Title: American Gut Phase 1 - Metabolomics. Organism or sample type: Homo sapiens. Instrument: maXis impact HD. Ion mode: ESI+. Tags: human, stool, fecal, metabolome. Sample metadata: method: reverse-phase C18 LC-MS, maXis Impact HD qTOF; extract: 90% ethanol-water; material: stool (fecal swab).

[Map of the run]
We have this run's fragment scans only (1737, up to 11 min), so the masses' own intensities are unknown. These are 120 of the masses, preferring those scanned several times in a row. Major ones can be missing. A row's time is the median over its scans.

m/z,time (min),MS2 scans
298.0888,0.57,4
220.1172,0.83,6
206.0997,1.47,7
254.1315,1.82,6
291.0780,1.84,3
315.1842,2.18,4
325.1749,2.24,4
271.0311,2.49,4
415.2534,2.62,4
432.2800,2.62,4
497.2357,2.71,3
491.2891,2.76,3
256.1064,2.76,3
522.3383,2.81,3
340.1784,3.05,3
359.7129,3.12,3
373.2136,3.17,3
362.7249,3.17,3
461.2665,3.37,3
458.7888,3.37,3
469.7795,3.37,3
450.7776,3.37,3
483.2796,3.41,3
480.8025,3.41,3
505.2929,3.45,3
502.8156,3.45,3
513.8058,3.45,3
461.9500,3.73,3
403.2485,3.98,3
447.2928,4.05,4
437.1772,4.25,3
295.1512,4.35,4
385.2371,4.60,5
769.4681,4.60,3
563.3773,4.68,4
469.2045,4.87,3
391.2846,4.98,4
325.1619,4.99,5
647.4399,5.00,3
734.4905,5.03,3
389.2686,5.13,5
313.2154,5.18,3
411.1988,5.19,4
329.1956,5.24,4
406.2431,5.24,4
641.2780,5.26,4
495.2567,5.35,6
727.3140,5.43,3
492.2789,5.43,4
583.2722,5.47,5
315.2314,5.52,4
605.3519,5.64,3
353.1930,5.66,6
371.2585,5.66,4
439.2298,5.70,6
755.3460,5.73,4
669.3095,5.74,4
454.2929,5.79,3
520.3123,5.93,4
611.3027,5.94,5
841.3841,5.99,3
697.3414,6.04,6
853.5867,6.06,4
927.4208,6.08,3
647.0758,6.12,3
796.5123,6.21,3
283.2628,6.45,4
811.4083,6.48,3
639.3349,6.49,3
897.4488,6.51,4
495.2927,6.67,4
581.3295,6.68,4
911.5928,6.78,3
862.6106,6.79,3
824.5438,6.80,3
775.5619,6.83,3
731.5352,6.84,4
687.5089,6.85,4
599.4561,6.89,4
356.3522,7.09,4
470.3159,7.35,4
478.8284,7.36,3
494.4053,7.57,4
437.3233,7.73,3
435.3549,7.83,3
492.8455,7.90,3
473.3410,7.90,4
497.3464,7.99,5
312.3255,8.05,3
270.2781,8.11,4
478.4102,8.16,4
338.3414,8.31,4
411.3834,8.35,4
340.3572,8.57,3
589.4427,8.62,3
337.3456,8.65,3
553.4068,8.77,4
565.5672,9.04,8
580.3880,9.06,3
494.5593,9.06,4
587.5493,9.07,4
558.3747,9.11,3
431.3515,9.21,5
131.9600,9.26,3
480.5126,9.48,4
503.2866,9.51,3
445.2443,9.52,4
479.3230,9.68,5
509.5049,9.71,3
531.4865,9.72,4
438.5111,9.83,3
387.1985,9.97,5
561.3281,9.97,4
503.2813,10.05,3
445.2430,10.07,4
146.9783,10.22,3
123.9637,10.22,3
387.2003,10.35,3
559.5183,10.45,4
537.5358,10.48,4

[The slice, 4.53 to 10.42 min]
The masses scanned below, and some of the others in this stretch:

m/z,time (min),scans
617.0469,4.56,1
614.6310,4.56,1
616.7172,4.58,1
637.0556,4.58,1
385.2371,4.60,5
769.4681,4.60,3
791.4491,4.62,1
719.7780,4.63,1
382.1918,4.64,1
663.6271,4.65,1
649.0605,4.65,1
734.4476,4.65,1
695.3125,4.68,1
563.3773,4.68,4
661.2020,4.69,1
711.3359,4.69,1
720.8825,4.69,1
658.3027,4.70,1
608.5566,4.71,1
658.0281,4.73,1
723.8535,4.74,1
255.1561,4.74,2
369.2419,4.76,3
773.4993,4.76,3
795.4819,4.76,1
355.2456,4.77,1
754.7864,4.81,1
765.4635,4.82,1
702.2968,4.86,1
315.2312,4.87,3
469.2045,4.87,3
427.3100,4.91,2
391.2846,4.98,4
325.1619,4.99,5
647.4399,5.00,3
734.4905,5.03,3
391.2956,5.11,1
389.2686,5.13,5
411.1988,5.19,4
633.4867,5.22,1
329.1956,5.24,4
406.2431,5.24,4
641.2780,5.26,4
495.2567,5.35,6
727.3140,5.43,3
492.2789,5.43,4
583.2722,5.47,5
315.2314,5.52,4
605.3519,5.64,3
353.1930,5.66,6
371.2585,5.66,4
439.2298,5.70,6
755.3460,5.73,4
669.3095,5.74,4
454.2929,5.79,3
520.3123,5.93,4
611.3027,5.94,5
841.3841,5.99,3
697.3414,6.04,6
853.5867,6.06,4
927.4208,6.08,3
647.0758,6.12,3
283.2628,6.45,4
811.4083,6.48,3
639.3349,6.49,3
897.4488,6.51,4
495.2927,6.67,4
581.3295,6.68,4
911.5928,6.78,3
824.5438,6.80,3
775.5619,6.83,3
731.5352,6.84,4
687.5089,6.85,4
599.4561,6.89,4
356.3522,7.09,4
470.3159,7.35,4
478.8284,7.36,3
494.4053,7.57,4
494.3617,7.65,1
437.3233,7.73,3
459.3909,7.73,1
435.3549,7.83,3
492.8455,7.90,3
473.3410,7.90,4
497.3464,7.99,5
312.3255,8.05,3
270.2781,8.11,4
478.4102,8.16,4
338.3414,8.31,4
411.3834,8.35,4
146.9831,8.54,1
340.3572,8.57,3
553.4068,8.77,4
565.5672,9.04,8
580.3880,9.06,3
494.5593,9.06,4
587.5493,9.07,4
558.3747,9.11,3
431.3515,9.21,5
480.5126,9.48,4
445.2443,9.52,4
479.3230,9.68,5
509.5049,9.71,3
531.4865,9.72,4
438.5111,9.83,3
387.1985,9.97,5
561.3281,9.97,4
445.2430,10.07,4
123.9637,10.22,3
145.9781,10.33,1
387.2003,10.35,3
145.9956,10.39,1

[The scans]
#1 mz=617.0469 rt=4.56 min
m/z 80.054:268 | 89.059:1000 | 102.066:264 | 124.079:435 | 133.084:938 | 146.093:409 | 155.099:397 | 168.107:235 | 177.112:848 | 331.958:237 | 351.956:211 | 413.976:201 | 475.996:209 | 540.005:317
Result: Reads as inorganic or metal-containing ion. This scan alone may not settle the call. (p = 0.78)

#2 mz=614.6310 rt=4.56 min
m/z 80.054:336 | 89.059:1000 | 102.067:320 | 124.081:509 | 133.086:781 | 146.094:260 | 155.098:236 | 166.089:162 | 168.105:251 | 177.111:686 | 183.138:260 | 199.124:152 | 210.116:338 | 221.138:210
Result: Low-mass fragments fit 133.086 C6H13O3+, 89.059 C4H9O2+. Commonly read as 133.086 (polyethylene glycol unit), 89.059 (polyethylene glycol unit), though other structures fit.

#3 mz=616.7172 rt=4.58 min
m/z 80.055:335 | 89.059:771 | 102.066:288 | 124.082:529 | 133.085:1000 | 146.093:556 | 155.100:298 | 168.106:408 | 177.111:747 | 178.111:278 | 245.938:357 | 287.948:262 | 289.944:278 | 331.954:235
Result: Reads as inorganic or metal-containing ion. This scan alone may not settle the call. (p = 0.78)

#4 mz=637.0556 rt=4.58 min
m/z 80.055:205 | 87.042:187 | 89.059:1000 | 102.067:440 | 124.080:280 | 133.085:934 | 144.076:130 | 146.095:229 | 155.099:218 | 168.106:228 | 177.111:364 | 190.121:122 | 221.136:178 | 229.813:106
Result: Low-mass fragments fit 144.076 C5H10N3O2+, 89.059 C4H9O2+. Commonly read as 89.059 (polyethylene glycol unit), though other structures fit.

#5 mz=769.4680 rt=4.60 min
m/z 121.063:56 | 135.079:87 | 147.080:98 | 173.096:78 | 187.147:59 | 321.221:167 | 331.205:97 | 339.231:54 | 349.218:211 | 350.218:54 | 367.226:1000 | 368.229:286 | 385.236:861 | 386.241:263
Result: Ion formula probably C48H65O8+. (p = 0.82).
Peak assignments:
  147.080 C10H11O+
  173.096 C12H13O+
  187.147 C14H19+
  321.221 C23H29O+
  331.205 C24H27O+
  339.231 C23H31O2+
  349.218 C24H29O2+
  367.226 C24H31O3+
  385.236 C24H33O4+

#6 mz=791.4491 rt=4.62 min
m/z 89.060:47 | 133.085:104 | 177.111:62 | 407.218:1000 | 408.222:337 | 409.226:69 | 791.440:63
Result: Composition C48H64NaO8+; not identified further. This scan alone may not settle the call. (p = 0.94).
Peak assignments:
  407.218 C24H32NaO4+
  791.440 precursor

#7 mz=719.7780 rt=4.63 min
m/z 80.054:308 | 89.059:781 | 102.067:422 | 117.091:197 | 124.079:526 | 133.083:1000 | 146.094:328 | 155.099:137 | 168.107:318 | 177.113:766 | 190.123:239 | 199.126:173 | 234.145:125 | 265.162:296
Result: Low-mass fragments fit 117.091 C6H13O2+, 89.059 C4H9O2+. Commonly read as 89.059 (polyethylene glycol unit), though other structures fit.

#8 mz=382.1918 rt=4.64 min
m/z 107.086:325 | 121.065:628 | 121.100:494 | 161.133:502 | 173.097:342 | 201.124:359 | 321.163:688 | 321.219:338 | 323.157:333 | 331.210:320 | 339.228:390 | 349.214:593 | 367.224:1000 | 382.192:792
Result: Ion formula probably C22H25FN3O2+. This scan alone may not settle the call.

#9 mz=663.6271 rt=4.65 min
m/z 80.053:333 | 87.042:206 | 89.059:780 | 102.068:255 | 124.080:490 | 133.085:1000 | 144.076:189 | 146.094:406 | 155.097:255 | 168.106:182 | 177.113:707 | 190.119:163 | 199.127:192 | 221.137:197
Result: Low-mass fragments fit 144.076 C5H10N3O2+, 89.059 C4H9O2+. Commonly read as 89.059 (polyethylene glycol unit), though other structures fit.

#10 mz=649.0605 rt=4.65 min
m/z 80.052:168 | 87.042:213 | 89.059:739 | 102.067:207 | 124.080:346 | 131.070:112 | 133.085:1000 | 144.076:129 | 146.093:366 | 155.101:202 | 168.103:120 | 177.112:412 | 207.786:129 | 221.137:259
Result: Low-mass fragments fit 144.076 C5H10N3O2+, 89.059 C4H9O2+. Commonly read as 89.059 (polyethylene glycol unit), though other structures fit.

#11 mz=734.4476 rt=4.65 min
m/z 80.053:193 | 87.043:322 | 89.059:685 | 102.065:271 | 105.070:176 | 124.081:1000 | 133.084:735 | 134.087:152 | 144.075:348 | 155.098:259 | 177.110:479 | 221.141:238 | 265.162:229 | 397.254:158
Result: Low-mass fragments fit 105.070 C8H9+, 102.065 C3H8N3O+, 89.059 C4H9O2+. Commonly read as 89.059 (polyethylene glycol unit), though other structures fit.

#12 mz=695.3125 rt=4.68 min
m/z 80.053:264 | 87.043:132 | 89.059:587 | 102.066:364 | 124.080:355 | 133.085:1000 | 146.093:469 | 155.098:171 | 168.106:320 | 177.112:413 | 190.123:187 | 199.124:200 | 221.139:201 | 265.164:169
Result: Low-mass fragments fit 102.066 C3H8N3O+, 89.059 C4H9O2+. Commonly read as 89.059 (polyethylene glycol unit), though other structures fit.

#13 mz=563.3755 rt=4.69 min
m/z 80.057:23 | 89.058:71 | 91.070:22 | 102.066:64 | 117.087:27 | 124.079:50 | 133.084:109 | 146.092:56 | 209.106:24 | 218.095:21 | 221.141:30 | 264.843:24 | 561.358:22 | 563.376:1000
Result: Composition C27H56NaO10+; not identified further. This ion alone may not settle the call.

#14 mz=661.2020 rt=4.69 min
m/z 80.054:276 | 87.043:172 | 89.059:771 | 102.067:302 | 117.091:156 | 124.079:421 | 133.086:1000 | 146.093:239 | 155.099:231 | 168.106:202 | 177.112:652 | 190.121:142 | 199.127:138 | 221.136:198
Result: Low-mass fragments fit 89.059 C4H9O2+, 87.043 C4H7O2+. Commonly read as 89.059 (polyethylene glycol unit), though other structures fit.

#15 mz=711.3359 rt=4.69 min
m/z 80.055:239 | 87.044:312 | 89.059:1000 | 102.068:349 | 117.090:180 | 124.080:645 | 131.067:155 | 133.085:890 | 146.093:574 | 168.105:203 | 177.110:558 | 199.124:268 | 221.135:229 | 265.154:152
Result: Low-mass fragments fit 89.059 C4H9O2+, 87.044 C4H7O2+. Commonly read as 89.059 (polyethylene glycol unit), though other structures fit.

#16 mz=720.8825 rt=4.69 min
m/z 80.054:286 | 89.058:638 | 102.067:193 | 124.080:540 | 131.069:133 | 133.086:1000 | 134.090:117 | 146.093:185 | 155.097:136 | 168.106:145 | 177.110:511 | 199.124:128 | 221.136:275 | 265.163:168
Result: No annotation.

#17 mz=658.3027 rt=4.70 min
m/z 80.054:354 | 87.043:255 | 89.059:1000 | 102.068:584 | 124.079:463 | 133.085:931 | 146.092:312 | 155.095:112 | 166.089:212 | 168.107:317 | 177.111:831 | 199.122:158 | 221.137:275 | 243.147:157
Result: Low-mass fragments fit 89.059 C4H9O2+, 87.043 C4H7O2+. Commonly read as 89.059 (polyethylene glycol unit), though other structures fit.

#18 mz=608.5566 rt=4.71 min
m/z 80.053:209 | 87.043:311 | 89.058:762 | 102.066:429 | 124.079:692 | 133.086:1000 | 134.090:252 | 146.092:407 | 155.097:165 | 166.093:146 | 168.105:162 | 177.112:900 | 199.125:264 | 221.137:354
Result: Low-mass fragments fit 146.092 C5H12N3O2+, 133.086 C6H13O3+, 102.066 C3H8N3O+, 87.043 C4H7O2+. Commonly read as 133.086 (polyethylene glycol unit), though other structures fit.

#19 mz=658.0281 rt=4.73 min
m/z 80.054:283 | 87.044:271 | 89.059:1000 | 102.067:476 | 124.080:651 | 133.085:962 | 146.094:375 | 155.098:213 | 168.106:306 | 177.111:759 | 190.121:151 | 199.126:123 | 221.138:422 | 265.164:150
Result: Low-mass fragments fit 89.059 C4H9O2+, 87.044 C4H7O2+. Commonly read as 89.059 (polyethylene glycol unit), though other structures fit.

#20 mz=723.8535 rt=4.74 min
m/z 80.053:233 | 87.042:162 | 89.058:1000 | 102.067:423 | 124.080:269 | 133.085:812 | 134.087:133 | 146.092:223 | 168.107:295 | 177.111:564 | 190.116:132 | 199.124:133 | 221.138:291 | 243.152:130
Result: Unassigned.

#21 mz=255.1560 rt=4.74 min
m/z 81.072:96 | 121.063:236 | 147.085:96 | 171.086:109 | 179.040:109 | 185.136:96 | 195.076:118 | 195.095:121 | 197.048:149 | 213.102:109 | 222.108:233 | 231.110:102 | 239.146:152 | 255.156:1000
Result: Ion formula probably C12H24NaO4+. This scan alone may not settle the call.

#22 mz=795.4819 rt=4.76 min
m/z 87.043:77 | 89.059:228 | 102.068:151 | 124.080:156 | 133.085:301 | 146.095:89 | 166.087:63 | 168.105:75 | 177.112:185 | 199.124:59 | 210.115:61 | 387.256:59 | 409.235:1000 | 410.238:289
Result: C48H68NaO8+; most likely C24H34O4 as [2M+Na]+. No structure assigned. This ion alone may not settle the call. (p = 0.72).
Peak assignments:
  87.043 C4H7O2+

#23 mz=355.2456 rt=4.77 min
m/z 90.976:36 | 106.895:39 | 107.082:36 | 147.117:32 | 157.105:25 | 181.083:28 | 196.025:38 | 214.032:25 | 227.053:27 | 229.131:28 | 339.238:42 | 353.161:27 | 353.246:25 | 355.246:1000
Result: Composition C18H36NaO5+; not identified further. This ion alone may not settle the call.

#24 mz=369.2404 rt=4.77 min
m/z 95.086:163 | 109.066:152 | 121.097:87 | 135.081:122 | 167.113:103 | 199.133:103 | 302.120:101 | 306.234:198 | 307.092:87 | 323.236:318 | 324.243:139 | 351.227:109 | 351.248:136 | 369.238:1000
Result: Elutes with scan 22, and the two masses fit one molecule, C24H34O4, as [2M+Na]+ there and [M+H-H2O]+ here. Going by this scan only: Low-mass fragments fit 135.081 C9H11O+, 95.086 C7H11+.

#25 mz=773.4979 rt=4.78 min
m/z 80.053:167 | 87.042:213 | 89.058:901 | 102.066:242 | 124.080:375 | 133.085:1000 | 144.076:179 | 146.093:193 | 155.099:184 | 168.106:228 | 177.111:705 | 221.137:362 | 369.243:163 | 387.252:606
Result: Appears at about the same time as scan 22, and the two masses fit one molecule, C24H34O4, as [2M+Na]+ there and [2M+H]+ here. That would make the ion C48H69O8+.
Peak assignments:
  369.243 C24H33O3+
  387.252 C24H35O4+

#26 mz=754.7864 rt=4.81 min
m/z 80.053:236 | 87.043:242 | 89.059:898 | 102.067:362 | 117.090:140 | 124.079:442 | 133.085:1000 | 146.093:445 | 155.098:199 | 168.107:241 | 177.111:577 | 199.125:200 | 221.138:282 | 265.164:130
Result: Low-mass fragments fit 89.059 C4H9O2+, 87.043 C4H7O2+. Commonly read as 89.059 (polyethylene glycol unit), though other structures fit.

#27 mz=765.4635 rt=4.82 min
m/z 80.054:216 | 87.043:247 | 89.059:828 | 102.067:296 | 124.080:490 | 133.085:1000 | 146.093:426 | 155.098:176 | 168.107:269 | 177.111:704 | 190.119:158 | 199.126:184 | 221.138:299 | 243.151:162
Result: Low-mass fragments fit 89.059 C4H9O2+. Commonly read as 89.059 (polyethylene glycol unit), though other structures fit.

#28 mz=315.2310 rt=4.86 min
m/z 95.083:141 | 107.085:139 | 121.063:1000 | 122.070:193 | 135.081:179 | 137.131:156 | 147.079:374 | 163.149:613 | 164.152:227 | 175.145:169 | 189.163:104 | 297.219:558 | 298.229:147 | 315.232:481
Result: Composition C21H31O2+; not identified further. This scan alone may not settle the call. (p = 0.94).
Possible structures for C21H30O2 [M+H]+ (probability):
  CCC1(O)CCC2C3CCC4=CC(=O)C=CC4(C)C3CCC21C (0.10)
  CCC1CC2C3CCc4cc(OC)ccc4C3CCC2(C)C1O (0.03)
  CC12C=CC(=O)C=C1CCC1C2CCC2(C)C(CCO)CCC12 (in silico) (0.03)
  other (0.84)
Peak assignments:
  107.085 C8H11+
  135.081 C9H11O+ (loss of C12H20O)
  147.079 C10H11O+ (loss of C11H20O)
  163.149 C12H19+ (loss of C9H12O2)
  189.163 C14H21+ (loss of C7H10O2)
  297.219 C21H29O+ (loss of H2O)
  298.229 C21H30O+•
  315.232 precursor

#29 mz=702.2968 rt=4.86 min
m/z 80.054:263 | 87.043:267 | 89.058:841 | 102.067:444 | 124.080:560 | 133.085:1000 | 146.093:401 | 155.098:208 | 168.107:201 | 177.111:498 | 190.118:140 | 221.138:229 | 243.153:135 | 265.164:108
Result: Low-mass fragments fit 87.043 C4H7O2+.

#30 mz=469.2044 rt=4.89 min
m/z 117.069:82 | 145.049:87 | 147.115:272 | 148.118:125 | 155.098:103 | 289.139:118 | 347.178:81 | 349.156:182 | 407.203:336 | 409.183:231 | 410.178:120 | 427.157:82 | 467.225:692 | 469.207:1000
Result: Ion formula probably C21H34NaO10+.

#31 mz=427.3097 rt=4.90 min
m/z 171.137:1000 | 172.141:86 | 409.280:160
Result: Ranked ion formulas (unconfirmed): C22H43N4O2S+ 0.21.

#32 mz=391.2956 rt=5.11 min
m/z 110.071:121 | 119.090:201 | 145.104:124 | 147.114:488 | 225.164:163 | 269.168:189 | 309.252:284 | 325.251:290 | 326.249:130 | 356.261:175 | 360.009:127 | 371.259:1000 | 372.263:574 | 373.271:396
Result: Low-mass fragments fit 110.071 C5H8N3+.

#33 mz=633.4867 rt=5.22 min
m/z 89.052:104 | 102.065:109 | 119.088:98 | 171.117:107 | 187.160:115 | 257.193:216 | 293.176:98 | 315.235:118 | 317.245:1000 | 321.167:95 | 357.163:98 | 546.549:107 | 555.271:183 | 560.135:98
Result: The ion at 317.245 would be the monomer if this is a proton-bound dimer. Low-mass fragments fit 171.117 C13H15+, 102.065 C3H8N3O+.

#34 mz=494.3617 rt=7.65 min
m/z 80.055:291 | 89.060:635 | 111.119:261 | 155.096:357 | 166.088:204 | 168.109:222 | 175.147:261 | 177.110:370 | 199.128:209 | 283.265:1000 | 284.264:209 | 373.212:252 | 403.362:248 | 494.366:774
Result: Low-mass fragments fit 89.060 C4H9O2+. Commonly read as 89.060 (polyethylene glycol unit), though other structures fit.

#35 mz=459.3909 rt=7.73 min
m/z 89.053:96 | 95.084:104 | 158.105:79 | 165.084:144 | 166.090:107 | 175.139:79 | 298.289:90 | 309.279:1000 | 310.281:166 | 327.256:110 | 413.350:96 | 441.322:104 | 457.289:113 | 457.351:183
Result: Ranked ion formulas (unconfirmed): C24H51N4O4+ 0.16.

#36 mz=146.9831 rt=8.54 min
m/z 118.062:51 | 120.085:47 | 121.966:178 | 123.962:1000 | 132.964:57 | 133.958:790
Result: Reads as inorganic or metal-containing ion. (p = 0.80)

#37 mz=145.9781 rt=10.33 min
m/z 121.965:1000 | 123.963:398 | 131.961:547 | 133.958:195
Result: Reads as inorganic or metal-containing ion. (p = 0.80)

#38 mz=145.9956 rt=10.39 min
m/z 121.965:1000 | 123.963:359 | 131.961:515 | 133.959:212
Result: Reads as inorganic or metal-containing ion. (p = 0.80)

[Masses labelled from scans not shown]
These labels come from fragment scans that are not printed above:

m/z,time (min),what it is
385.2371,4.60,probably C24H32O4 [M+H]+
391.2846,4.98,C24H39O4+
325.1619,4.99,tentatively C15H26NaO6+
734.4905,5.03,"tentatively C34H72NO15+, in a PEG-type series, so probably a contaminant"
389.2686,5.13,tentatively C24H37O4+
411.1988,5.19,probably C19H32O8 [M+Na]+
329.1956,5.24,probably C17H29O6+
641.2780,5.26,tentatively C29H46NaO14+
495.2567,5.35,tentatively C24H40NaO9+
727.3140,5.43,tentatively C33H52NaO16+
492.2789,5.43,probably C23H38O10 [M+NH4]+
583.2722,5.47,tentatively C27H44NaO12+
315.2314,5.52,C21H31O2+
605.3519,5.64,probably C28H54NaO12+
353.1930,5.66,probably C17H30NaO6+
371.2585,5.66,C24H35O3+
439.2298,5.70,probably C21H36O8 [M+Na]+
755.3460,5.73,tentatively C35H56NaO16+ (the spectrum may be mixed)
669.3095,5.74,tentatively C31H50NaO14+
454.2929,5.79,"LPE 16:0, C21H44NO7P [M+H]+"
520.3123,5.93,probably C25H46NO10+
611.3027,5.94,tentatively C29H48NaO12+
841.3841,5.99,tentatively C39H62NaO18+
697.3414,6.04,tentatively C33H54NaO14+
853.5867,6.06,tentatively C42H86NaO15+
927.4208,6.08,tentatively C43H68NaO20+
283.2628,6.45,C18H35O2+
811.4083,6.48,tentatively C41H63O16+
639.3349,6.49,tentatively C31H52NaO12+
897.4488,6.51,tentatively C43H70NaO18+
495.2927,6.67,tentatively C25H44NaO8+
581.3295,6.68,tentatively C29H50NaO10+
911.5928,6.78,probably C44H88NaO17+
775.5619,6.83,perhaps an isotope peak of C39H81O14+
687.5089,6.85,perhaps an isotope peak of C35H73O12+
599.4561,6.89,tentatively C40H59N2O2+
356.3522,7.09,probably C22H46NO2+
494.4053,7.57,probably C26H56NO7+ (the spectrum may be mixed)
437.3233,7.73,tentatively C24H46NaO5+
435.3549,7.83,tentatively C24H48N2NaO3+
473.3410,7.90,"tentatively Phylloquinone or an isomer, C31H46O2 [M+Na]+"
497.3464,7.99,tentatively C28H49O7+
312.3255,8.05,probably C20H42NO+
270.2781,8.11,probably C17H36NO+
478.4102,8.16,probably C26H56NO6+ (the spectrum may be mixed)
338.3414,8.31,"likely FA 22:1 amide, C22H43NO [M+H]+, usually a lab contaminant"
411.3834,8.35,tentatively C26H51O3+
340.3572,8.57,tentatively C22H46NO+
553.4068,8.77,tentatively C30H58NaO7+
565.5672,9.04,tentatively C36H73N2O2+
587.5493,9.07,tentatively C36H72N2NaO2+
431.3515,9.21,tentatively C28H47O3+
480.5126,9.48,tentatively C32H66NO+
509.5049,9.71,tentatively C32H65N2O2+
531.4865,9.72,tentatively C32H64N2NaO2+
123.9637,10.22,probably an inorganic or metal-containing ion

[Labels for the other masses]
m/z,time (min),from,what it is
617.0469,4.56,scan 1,probably an inorganic or metal-containing ion
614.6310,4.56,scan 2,unlabelled
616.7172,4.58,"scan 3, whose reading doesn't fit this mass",unlabelled
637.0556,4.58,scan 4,unlabelled
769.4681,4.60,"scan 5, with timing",probably [2M+H]+ of the molecule that gives 385.2371 (C24H32O4)
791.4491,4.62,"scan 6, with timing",probably [2M+Na]+ of the molecule that gives 385.2371 (C24H32O4)
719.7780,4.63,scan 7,unlabelled
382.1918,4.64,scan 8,tentatively C22H25FN3O2+
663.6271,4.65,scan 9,unlabelled
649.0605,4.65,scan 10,unlabelled
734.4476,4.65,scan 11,unlabelled
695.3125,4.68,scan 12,unlabelled
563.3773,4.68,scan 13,probably C27H56NaO10+
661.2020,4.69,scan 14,unlabelled
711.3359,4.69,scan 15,unlabelled
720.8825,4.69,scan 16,unlabelled
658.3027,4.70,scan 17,unlabelled
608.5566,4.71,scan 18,unlabelled
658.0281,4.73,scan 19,unlabelled
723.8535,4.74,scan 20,unlabelled
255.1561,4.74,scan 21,tentatively C12H24NaO4+
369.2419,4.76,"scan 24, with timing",probably [M+H-H2O]+ of the molecule that gives 773.4993 (C24H34O4)
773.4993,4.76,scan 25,probably C24H34O4 [2M+H]+
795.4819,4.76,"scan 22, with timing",probably [2M+Na]+ of the molecule that gives 773.4993 (C24H34O4)
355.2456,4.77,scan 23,probably C18H36NaO5+
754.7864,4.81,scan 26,unlabelled
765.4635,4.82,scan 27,unlabelled
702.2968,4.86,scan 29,unlabelled
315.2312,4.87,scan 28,probably C21H31O2+
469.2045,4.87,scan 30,tentatively C21H34NaO10+
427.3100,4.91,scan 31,unlabelled
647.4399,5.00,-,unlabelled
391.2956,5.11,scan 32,unlabelled
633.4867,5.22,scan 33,unlabelled
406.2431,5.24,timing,probably [M+NH4]+ of the molecule that gives 411.1988 (C19H32O8)
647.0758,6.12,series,"likely a PEG-type polymer or detergent, in a series with steps of C2H4O"
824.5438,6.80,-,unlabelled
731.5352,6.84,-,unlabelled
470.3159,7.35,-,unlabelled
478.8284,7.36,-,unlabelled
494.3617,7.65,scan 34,unlabelled
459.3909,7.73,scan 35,unlabelled
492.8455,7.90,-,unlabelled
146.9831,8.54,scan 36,probably an inorganic or metal-containing ion
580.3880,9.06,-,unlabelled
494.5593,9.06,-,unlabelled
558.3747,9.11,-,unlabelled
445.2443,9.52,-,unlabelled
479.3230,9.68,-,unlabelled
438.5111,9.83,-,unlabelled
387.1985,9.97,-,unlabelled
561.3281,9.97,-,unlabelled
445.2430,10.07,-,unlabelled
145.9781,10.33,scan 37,probably an inorganic or metal-containing ion
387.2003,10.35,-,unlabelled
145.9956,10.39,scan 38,probably an inorganic or metal-containing ion

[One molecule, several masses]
- At 4.60 min, 3 masses probably come from one molecule, C24H32O4: 385.2371 [M+H]+, 769.4681 [2M+H]+ and 791.4491 [2M+Na]+.
- At 4.76 min, 3 masses probably come from one molecule, C24H34O4: 773.4993 [2M+H]+, 369.2419 [M+H-H2O]+ and 795.4819 [2M+Na]+.
- At 5.19 min, 2 masses probably come from one molecule, C19H32O8: 411.1988 [M+Na]+ and 406.2431 [M+NH4]+.